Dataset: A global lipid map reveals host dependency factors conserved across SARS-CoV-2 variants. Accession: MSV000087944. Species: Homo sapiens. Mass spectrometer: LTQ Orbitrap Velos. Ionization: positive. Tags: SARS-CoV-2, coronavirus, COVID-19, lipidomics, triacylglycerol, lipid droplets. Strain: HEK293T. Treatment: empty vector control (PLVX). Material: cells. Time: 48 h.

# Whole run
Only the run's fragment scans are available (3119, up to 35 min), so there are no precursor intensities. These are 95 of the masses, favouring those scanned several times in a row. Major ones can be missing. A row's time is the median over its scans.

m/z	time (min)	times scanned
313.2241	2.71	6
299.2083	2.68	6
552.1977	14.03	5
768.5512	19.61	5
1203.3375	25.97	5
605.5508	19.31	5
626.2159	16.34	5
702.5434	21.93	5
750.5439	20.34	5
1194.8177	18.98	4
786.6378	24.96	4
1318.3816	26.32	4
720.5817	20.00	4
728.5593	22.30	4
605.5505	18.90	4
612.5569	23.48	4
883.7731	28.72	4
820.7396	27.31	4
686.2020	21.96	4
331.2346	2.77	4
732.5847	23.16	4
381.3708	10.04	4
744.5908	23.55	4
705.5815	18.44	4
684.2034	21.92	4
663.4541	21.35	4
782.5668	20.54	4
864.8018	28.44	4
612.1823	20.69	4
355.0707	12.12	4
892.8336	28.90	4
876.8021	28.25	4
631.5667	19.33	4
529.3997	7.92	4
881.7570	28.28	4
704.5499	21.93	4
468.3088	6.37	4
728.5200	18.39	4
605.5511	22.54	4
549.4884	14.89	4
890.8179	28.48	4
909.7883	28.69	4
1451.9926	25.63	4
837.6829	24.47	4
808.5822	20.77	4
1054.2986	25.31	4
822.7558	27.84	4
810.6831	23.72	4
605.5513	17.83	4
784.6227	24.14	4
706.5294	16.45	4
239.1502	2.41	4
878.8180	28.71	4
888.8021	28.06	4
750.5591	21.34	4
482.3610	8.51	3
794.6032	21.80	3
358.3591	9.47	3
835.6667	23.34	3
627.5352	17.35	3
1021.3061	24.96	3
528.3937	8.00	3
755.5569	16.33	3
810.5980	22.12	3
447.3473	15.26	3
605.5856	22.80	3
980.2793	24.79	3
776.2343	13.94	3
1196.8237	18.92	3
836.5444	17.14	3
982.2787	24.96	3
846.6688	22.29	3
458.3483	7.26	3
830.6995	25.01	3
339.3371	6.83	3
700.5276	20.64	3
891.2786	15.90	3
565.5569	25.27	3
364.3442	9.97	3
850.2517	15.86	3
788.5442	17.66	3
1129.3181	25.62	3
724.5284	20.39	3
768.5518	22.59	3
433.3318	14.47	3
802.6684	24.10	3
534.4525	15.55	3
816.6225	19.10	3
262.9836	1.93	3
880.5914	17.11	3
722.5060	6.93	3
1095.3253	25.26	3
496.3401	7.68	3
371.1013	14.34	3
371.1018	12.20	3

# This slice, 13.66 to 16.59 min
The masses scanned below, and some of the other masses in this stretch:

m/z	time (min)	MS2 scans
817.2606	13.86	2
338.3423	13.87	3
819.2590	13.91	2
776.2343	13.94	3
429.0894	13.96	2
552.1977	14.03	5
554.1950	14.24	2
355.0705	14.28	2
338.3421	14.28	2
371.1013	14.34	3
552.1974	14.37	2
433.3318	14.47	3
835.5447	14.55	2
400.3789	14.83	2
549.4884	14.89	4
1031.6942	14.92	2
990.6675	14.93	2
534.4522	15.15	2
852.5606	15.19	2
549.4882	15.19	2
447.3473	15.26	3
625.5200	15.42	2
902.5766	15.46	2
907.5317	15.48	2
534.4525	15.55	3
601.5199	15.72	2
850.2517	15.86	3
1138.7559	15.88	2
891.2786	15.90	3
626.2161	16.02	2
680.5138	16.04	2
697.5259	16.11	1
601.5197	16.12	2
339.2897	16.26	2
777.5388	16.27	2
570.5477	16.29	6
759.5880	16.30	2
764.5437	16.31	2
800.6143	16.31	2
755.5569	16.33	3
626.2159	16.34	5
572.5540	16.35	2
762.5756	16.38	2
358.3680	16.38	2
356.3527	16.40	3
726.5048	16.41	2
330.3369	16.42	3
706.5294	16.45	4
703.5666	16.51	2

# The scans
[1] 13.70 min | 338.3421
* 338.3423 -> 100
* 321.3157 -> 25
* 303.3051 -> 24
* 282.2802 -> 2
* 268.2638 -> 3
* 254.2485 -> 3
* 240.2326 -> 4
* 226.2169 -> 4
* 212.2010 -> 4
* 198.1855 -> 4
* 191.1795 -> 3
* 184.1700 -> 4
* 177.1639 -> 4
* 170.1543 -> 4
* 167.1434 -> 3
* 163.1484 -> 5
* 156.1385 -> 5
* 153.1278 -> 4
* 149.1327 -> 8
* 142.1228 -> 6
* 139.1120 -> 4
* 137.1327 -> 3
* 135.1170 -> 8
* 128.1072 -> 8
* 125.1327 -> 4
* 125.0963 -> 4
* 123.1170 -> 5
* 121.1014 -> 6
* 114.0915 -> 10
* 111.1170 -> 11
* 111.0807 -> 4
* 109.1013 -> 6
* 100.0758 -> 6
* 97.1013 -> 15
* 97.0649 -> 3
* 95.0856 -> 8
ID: [M+H]+ of FA 22:1 amide, C22H43NO; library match, given at the level the spectrum supports. The chain is known only by its carbons and double bonds.
Peak formulas, by exact mass:
  m/z 338.3423 C22H44NO+ (precursor)
  m/z 321.3157 C22H41O+ loss of NH3
  m/z 303.3051 C22H39+ loss of H2O + NH3
  m/z 282.2802 C18H36NO+ loss of C4H8
  m/z 268.2638 C17H34NO+ loss of C5H10
  m/z 254.2485 C16H32NO+ loss of C6H12
  m/z 240.2326 C15H30NO+ loss of C7H14
  m/z 226.2169 C14H28NO+
  m/z 212.2010 C13H26NO+
  m/z 198.1855 C12H24NO+
  m/z 184.1700 C11H22NO+
  m/z 177.1639 C13H21+
  m/z 170.1543 C10H20NO+
  m/z 167.1434 C11H19O+
  m/z 163.1484 C12H19+
  m/z 156.1385 C9H18NO+
  m/z 153.1278 C10H17O+
  m/z 149.1327 C11H17+
  m/z 142.1228 C8H16NO+
  m/z 139.1120 C9H15O+
  m/z 137.1327 C10H17+
  m/z 135.1170 C10H15+
  m/z 128.1072 C7H14NO+
  m/z 125.1327 C9H17+
  m/z 123.1170 C9H15+
  m/z 121.1014 C9H13+
  m/z 114.0915 C6H12NO+
  m/z 111.1170 C8H15+
  m/z 109.1013 C8H13+
  m/z 97.1013 C7H13+

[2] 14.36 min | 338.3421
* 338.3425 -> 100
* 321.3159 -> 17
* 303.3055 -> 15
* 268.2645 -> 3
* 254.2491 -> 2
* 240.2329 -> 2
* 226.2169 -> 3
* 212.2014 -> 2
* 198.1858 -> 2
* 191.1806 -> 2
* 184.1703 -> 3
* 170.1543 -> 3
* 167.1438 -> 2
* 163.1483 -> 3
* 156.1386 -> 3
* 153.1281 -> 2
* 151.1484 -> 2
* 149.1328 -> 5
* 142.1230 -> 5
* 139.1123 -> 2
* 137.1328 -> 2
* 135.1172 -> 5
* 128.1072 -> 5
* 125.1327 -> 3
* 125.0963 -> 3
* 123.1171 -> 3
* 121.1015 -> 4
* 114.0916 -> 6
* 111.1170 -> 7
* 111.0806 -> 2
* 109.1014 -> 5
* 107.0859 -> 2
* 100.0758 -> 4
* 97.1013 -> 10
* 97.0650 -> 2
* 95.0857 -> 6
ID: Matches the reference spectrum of FA 22:1 amide: C22H43NO, ion [M+H]+.
Peak formulas, by exact mass:
  m/z 338.3425 C22H44NO+ (precursor)
  m/z 321.3159 C22H41O+ loss of NH3
  m/z 303.3055 C22H39+ loss of H2O + NH3
  m/z 268.2645 C17H34NO+ loss of C5H10
  m/z 254.2491 C16H32NO+ loss of C6H12
  m/z 240.2329 C15H30NO+ loss of C7H14
  m/z 226.2169 C14H28NO+
  m/z 212.2014 C13H26NO+
  m/z 198.1858 C12H24NO+
  m/z 184.1703 C11H22NO+
  m/z 170.1543 C10H20NO+
  m/z 167.1438 C11H19O+
  m/z 163.1483 C12H19+
  m/z 156.1386 C9H18NO+
  m/z 153.1281 C10H17O+
  m/z 151.1484 C11H19+
  m/z 149.1328 C11H17+
  m/z 142.1230 C8H16NO+
  m/z 139.1123 C9H15O+
  m/z 137.1328 C10H17+
  m/z 135.1172 C10H15+
  m/z 128.1072 C7H14NO+
  m/z 125.1327 C9H17+
  m/z 123.1171 C9H15+
  m/z 121.1015 C9H13+
  m/z 114.0916 C6H12NO+
  m/z 111.1170 C8H15+
  m/z 109.1014 C8H13+
  m/z 97.1013 C7H13+

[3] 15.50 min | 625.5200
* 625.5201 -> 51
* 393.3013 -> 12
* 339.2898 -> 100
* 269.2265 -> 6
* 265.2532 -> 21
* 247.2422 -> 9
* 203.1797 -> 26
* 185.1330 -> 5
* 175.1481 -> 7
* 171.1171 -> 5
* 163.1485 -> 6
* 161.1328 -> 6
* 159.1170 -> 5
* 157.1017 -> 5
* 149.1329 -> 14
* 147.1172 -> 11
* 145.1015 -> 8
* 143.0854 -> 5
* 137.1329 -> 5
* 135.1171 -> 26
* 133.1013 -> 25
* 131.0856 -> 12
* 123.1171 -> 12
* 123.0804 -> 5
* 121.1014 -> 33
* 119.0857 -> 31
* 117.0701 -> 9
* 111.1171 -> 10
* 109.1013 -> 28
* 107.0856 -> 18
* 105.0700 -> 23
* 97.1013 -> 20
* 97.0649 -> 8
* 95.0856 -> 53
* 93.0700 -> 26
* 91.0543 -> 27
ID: Ion C41H69O4+, likely [M+H-H2O]+ of C41H70O5; structure open. Confidence 0.98. Likely class: Glycerolipids.
Peak formulas, by exact mass:
  m/z 625.5201 C41H69O4+ (precursor)
  m/z 393.3013 C24H41O4+
  m/z 339.2898 C21H39O3+
  m/z 269.2265 C20H29+
  m/z 265.2532 C18H33O+
  m/z 247.2422 C18H31+
  m/z 203.1797 C15H23+
  m/z 185.1330 C14H17+
  m/z 175.1481 C13H19+
  m/z 171.1171 C13H15+
  m/z 163.1485 C12H19+
  m/z 161.1328 C12H17+
  m/z 159.1170 C12H15+
  m/z 157.1017 C12H13+
  m/z 149.1329 C11H17+
  m/z 147.1172 C11H15+
  m/z 145.1015 C11H13+
  m/z 143.0854 C11H11+
  m/z 137.1329 C10H17+
  m/z 135.1171 C10H15+
  m/z 133.1013 C10H13+
  m/z 131.0856 C10H11+
  m/z 123.1171 C9H15+
  m/z 123.0804 C8H11O+
  m/z 121.1014 C9H13+
  m/z 119.0857 C9H11+
  m/z 117.0701 C9H9+
  m/z 111.1171 C8H15+
  m/z 109.1013 C8H13+
  m/z 107.0856 C8H11+
  m/z 105.0700 C8H9+
  m/z 97.1013 C7H13+
  m/z 97.0649 C6H9O+
  m/z 95.0856 C7H11+
  m/z 93.0700 C7H9+
  m/z 91.0543 C7H7+

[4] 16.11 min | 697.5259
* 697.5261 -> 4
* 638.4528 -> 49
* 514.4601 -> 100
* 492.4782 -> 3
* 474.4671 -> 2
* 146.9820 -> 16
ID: [M+Na]+ of SM 32:1;O2, C37H75N2O6P. Confidence 0.97.
Peak formulas, by exact mass:
  m/z 697.5261 C37H75N2NaO6P+ (precursor)
  m/z 638.4528 C34H66NNaO6P+ loss of C3H9N
  m/z 514.4601 C32H61NNaO2+
  m/z 146.9820 C2H5NaO4P+

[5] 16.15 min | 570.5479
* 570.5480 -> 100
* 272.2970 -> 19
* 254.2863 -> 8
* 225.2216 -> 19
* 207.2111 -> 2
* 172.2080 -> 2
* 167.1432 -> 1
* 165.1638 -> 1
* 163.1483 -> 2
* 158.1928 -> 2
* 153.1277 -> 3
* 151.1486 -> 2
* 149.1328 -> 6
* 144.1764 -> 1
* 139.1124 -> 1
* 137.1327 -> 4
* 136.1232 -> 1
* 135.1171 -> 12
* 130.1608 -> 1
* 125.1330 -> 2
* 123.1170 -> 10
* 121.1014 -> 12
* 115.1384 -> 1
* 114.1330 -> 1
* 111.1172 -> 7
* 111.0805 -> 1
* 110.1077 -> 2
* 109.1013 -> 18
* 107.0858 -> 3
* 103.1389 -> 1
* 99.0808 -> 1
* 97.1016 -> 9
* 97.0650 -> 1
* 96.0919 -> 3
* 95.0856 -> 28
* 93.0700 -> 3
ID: Low-mass fragments fit 163.1483 C12H19+, 153.1277 C10H17O+, 151.1486 C11H19+, 149.1328 C11H17+, 137.1327 C10H17+, 135.1171 C10H15+, 125.1330 C9H17+, 123.1170 C9H15+, 121.1014 C9H13+, 111.1172 C8H15+, 109.1013 C8H13+, 107.0858 C8H11+, 97.1016 C7H13+, 95.0856 C7H11+, 93.0700 C7H9+.

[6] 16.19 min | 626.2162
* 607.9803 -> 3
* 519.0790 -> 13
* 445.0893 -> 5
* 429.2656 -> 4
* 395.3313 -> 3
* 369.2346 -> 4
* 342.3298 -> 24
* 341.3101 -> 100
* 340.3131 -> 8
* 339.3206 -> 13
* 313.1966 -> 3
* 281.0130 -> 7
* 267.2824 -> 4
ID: Reads as siloxane background ion. A better scan would help confirm this. Confidence 0.93.

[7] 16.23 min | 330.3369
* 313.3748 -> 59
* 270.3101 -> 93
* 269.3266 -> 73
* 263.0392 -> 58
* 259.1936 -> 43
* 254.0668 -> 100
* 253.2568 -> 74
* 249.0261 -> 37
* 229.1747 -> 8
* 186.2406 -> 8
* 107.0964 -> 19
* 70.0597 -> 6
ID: Best ion formula, uncertain: C20H44NO2+. Much of the strong signal is not assigned to this ion.

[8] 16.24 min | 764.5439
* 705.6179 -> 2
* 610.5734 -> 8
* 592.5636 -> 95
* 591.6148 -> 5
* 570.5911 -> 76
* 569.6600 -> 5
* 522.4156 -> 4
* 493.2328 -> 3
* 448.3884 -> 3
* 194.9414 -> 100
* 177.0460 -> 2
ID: Best ion formula, uncertain: C40H79NO10P+. A better scan would help confirm this.

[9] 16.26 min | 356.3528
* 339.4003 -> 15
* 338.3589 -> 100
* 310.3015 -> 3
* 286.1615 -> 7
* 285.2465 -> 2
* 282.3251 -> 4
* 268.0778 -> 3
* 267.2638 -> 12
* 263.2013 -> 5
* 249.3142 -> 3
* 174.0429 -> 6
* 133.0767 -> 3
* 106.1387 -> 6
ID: Best ion formula, uncertain: C22H46NO2+. Much of the strong signal is not assigned to this ion.

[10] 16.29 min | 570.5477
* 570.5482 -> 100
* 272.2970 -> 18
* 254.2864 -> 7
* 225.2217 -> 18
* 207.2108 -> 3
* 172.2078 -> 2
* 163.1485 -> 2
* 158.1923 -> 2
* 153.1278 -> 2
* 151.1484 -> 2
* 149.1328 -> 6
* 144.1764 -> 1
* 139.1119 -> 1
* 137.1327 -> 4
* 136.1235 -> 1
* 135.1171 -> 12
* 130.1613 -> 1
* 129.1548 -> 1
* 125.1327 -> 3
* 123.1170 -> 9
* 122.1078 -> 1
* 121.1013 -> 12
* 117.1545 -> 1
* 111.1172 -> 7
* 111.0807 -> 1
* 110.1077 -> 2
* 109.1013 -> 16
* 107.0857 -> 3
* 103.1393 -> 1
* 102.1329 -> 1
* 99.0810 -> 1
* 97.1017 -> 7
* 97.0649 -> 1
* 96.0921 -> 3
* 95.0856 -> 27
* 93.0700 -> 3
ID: Low-mass fragments fit 163.1485 C12H19+, 153.1278 C10H17O+, 151.1484 C11H19+, 149.1328 C11H17+, 137.1327 C10H17+, 135.1171 C10H15+, 125.1327 C9H17+, 123.1170 C9H15+, 121.1013 C9H13+, 111.1172 C8H15+, 109.1013 C8H13+, 107.0857 C8H11+, 97.1017 C7H13+, 95.0856 C7H11+, 93.0700 C7H9+.

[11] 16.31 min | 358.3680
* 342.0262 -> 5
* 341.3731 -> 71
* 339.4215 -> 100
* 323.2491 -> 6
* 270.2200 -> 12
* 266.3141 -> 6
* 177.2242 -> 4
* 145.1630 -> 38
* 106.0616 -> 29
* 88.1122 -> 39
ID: Best ion formula, uncertain: C22H48NO2+. Much of the strong signal is not assigned to this ion.

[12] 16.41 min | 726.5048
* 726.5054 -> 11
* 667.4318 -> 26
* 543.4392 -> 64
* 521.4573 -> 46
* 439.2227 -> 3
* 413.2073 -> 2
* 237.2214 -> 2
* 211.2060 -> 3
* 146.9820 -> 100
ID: Ion C38H74NNaO8P+, likely [M+Na]+ of C38H74NO8P; structure open. Confidence 0.87.
Peak formulas, by exact mass:
  m/z 726.5054 C38H74NNaO8P+ (precursor)
  m/z 667.4318 C35H65NaO8P+ loss of C3H9N
  m/z 543.4392 C33H60NaO4+
  m/z 521.4573 C33H61O4+
  m/z 146.9820 C2H5NaO4P+

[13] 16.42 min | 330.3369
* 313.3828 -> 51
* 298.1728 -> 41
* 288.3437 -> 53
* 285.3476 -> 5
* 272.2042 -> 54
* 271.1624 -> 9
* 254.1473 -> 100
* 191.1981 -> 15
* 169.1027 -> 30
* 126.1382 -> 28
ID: Best ion formula, uncertain: C20H44NO2+. Much of the strong signal is not assigned to this ion.

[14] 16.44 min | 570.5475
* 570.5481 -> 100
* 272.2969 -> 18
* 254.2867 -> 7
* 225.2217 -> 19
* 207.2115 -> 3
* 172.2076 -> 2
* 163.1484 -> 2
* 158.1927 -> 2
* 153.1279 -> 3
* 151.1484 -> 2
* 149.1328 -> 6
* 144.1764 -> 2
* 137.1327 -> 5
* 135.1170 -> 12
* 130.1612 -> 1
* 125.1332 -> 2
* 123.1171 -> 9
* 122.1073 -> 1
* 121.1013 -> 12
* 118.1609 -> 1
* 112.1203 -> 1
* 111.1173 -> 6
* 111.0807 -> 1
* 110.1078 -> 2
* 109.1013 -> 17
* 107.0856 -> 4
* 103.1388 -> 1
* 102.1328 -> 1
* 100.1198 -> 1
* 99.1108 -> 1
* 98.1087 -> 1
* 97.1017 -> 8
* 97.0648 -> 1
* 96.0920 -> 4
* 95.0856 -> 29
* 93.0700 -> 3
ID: Best ion formula, uncertain: C35H72NO4+. A better scan would help confirm this. Confidence 0.60.
Peak formulas, by exact mass:
  m/z 570.5481 C35H72NO4+ (precursor)
  m/z 225.2217 C15H29O+
  m/z 207.2115 C15H27+
  m/z 163.1484 C12H19+
  m/z 153.1279 C10H17O+
  m/z 151.1484 C11H19+
  m/z 149.1328 C11H17+
  m/z 137.1327 C10H17+
  m/z 135.1170 C10H15+
  m/z 125.1332 C9H17+
  m/z 123.1171 C9H15+
  m/z 121.1013 C9H13+
  m/z 111.1173 C8H15+
  m/z 111.0807 C7H11O+
  m/z 109.1013 C8H13+
  m/z 107.0856 C8H11+
  m/z 97.1017 C7H13+
  m/z 97.0648 C6H9O+
  m/z 95.0856 C7H11+
  m/z 93.0700 C7H9+

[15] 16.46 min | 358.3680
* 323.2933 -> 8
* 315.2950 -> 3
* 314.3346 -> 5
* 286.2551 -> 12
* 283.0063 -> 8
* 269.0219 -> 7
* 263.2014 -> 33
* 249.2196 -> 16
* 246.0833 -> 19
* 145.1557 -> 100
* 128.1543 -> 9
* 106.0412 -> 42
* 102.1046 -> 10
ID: Best ion formula, uncertain: C22H48NO2+.

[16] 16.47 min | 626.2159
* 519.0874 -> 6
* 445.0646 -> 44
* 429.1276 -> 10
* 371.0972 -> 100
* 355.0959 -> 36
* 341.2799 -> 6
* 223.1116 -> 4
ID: Reads as siloxane background ion. A better scan would help confirm this. Confidence 0.93.

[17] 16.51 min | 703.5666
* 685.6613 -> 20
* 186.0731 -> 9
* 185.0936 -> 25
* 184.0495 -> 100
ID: Best ion formula, uncertain: C47H75O4+. A better scan would help confirm this. Much of the strong signal is not assigned to this ion.

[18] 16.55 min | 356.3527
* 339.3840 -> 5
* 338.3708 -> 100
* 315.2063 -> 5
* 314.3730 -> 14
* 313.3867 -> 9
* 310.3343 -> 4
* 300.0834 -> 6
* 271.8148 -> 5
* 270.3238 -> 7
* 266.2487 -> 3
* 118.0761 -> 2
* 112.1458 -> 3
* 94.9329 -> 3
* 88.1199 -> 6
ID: The ion is C22H46NO2+. Much of the strong signal is not assigned to this ion.

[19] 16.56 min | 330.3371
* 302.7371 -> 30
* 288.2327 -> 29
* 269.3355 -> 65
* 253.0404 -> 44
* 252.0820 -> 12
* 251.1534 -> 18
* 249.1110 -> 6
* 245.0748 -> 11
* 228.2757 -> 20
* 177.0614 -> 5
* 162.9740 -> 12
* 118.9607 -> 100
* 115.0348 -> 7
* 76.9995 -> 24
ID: The ion is C20H44NO2+. Much of the strong signal is not assigned to this ion.

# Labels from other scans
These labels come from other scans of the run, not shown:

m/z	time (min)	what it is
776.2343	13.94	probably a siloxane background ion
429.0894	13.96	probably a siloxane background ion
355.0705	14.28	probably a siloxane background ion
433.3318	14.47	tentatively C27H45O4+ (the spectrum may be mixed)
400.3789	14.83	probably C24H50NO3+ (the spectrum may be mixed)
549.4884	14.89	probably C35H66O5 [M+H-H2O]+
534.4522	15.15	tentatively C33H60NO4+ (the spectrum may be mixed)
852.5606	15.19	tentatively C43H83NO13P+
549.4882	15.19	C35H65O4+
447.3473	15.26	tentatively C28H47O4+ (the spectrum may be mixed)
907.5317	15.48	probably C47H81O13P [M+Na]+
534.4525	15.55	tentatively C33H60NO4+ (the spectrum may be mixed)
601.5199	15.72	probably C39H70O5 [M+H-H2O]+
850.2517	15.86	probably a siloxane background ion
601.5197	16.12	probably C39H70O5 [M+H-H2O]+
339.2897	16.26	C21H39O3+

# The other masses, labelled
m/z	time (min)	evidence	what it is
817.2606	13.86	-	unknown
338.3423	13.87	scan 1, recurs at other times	putatively FA 22:1 amide, C22H43NO [M+H]+, usually a lab contaminant (perhaps background, or a peak's tail)
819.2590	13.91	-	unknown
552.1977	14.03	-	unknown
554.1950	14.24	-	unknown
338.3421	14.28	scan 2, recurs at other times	putatively FA 22:1 amide, C22H43NO [M+H]+, usually a lab contaminant (perhaps background, or a peak's tail)
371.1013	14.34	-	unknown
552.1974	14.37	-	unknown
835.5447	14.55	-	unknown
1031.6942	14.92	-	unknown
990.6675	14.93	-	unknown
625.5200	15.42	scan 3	probably C41H70O5 [M+H-H2O]+
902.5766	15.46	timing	probably [M+NH4]+ of the molecule that gives 907.5317 (C47H81O13P)
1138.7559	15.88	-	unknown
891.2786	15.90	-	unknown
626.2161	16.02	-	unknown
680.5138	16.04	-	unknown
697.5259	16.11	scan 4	SM 32:1;O2, C37H75N2O6P [M+Na]+
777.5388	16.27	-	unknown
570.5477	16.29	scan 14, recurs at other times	tentatively C35H72NO4+ (perhaps background, or a peak's tail)
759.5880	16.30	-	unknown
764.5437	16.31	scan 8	tentatively C40H79NO10P+
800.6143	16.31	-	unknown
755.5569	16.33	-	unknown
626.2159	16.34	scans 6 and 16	probably a siloxane background ion
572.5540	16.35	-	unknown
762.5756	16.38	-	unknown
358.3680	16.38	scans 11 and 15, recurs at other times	tentatively C22H48NO2+ (the spectrum may be mixed) (perhaps background, or a peak's tail)
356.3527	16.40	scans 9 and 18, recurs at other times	tentatively C22H46NO2+ (the spectrum may be mixed) (perhaps background, or a peak's tail)
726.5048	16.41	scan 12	probably C38H74NO8P [M+Na]+
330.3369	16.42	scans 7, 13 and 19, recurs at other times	tentatively C20H44NO2+ (the spectrum may be mixed) (perhaps background, or a peak's tail)
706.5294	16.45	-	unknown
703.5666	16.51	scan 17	tentatively C47H75O4+ (the spectrum may be mixed)

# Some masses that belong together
- At 15.48 min, 2 masses probably come from one molecule, C47H81O13P: 907.5317 [M+Na]+ and 902.5766 [M+NH4]+.